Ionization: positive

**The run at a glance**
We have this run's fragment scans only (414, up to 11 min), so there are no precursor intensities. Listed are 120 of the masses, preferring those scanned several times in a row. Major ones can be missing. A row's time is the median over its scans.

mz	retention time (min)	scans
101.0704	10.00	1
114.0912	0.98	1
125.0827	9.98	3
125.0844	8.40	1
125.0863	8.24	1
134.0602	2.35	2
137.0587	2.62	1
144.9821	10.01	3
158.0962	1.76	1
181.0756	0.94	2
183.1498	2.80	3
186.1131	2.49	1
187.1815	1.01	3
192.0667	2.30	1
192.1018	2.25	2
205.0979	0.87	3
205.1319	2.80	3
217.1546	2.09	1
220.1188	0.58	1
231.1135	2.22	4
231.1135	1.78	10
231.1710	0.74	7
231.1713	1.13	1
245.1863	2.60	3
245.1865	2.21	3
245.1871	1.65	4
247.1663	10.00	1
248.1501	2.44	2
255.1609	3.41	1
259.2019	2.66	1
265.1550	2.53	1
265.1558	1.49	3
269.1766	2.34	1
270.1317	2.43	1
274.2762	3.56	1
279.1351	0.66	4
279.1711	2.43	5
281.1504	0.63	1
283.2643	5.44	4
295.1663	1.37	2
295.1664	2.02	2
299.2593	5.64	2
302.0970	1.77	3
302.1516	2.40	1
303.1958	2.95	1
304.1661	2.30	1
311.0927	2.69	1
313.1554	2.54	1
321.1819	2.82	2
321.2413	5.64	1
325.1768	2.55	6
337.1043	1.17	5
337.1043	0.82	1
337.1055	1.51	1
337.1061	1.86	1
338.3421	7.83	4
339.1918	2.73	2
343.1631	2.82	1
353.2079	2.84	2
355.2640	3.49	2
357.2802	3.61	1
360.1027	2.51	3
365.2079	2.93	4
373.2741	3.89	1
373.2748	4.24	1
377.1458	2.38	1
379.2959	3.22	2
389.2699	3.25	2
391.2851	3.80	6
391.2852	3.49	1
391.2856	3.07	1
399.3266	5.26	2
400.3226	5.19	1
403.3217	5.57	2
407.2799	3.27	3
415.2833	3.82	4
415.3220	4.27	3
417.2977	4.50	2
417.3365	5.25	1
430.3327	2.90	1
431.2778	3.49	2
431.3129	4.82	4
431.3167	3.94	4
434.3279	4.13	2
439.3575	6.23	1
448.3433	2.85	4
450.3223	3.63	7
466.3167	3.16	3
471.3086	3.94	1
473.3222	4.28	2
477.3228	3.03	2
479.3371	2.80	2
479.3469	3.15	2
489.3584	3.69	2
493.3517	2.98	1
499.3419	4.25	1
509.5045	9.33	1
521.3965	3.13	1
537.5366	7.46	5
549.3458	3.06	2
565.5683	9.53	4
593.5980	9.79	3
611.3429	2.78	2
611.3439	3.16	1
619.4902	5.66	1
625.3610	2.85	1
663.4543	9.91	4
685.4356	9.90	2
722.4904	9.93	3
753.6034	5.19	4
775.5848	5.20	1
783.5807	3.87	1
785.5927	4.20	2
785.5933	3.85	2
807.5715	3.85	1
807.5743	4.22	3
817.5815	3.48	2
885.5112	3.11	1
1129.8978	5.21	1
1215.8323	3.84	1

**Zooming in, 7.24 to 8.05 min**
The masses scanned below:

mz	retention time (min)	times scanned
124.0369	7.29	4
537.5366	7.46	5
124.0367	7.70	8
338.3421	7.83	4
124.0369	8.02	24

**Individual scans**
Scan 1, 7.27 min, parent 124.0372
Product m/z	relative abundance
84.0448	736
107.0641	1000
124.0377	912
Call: Best ion formula, uncertain: C4H7NNaO2+. A better scan would help confirm this.

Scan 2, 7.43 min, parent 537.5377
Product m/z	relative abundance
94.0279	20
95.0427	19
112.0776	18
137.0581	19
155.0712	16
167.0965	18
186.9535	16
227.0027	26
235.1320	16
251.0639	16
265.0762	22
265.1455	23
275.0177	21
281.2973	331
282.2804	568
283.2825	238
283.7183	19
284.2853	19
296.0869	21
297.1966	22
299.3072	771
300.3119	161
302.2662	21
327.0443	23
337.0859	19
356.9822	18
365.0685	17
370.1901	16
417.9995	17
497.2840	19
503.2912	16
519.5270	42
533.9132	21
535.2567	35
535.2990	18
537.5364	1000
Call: Tentatively N-[2-(hexadecanoylamino)ethyl]hexadecanamide, CCCCCCCCCCCCCCCC(=O)NCCNC(=O)CCCCCCCCCCCCCCC or a related isomer (C34H68N2O2, [M+H]+). A better scan would help confirm this. (p = 0.61).
Fragment ions:
  537.5364: C34H69N2O2+ precursor
  519.5270: C34H67N2O+ (H2O lost)
  299.3072: C18H39N2O+
  282.2804: C18H36NO+

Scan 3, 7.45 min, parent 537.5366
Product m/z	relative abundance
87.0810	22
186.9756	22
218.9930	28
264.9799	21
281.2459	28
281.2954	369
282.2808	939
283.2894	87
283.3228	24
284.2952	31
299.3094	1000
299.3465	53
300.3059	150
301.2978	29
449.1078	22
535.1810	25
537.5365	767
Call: Composition C34H69N2O2+; not identified further. (p = 0.98). Likely class: Fatty Acyls. A better scan would help confirm this.
Fragment ions:
  537.5365: C34H69N2O2+ precursor
  282.2808: C18H36NO+
  281.2954: C18H37N2+

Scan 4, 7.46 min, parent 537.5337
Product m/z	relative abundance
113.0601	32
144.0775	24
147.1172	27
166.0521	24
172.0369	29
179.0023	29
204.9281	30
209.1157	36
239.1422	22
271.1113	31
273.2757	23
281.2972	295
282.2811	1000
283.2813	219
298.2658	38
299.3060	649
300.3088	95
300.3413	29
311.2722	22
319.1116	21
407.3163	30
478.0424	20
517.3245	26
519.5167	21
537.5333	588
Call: Composition C34H69N2O2+; not identified further. A better scan would help confirm this.

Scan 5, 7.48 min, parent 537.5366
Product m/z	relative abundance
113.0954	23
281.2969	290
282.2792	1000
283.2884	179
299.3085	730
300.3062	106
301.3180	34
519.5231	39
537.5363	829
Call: Tentatively N-[2-(hexadecanoylamino)ethyl]hexadecanamide, CCCCCCCCCCCCCCCC(=O)NCCNC(=O)CCCCCCCCCCCCCCC or a related isomer (C34H68N2O2, [M+H]+). (p = 0.63). Likely class: Fatty Acyls. A better scan would help confirm this.
Fragment ions:
  537.5363: C34H69N2O2+ precursor
  282.2792: C18H36NO+

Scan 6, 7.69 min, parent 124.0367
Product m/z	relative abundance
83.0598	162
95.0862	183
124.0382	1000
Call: Best ion formula, uncertain: C4H7NNaO2+. A better scan would help confirm this.

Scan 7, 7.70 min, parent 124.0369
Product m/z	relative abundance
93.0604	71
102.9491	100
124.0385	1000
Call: Best ion formula, uncertain: C4H7NNaO2+. A better scan would help confirm this.

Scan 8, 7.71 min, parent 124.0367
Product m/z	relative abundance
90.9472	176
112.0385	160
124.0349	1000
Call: Best ion formula, uncertain: C4H7NNaO2+. A better scan would help confirm this.

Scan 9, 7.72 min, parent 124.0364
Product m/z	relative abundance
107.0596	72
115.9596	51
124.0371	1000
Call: Best ion formula, uncertain: C4H7NNaO2+. A better scan would help confirm this.

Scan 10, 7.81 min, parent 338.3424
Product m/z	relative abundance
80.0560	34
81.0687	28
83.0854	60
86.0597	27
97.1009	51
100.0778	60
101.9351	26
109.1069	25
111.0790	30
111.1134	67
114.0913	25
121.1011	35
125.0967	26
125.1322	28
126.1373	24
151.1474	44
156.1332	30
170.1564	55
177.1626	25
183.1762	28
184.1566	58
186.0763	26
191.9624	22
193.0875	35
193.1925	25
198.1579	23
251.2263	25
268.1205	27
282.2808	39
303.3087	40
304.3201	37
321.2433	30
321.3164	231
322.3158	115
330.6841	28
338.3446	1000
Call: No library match. Formula: undetermined. Mass differences fit NH3 to 321.3164, C4H8 to 282.2808. Small ions: 151.1474 C11H19+, 125.1322 C9H17+, 125.0967 C8H13O+, 121.1011 C9H13+, 97.1009 C7H13+, 86.0597 C4H8NO+, 83.0854 C6H11+.

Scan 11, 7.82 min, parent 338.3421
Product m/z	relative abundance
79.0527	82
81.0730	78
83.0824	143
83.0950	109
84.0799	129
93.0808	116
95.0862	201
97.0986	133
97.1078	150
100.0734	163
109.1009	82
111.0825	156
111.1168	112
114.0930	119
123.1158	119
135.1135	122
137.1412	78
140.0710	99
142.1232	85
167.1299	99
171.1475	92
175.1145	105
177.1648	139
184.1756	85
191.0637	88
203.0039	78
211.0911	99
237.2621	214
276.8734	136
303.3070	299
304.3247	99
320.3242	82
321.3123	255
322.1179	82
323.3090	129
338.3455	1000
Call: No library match. Formula: undetermined. Small ions: 142.1232 C8H16NO+, 111.1168 C8H15+, 109.1009 C8H13+, 95.0862 C7H11+, 84.0799 C5H10N+. Possible markers: 84.0799 (lysine or pipecolate immonium).

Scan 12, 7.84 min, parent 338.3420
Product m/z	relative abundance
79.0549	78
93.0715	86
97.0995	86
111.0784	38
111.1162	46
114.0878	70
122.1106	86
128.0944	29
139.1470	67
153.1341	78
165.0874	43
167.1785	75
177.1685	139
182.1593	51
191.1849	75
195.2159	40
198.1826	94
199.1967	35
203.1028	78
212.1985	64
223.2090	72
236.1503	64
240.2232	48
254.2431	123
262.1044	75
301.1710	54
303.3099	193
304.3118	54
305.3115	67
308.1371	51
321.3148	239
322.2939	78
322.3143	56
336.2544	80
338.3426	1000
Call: Best ion formula, uncertain: C22H44NO+.

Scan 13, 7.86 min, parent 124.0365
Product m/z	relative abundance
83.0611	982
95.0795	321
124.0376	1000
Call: Best ion formula, uncertain: C4H7NNaO2+. A better scan would help confirm this.

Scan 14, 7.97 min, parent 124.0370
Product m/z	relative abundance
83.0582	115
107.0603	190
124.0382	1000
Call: Best ion formula, uncertain: C4H7NNaO2+. A better scan would help confirm this.

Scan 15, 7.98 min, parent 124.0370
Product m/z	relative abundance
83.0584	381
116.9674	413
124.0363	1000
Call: Best ion formula, uncertain: C4H7NNaO2+. A better scan would help confirm this.

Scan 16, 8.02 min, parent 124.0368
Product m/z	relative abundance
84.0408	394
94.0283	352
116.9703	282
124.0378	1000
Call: Best ion formula, uncertain: C4H7NNaO2+.

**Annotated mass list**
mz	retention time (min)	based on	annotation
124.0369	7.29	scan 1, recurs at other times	tentatively C4H7NNaO2+ (perhaps background, or a peak's tail)
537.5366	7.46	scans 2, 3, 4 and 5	tentatively N-[2-(hexadecanoylamino)ethyl]hexadecanamide or an isomer, C34H68N2O2 [M+H]+, usually a lab contaminant
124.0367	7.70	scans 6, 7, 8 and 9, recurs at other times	tentatively C4H7NNaO2+ (perhaps background, or a peak's tail)
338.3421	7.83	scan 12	tentatively C22H44NO+
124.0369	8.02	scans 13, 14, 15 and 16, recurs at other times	tentatively C4H7NNaO2+ (perhaps background, or a peak's tail)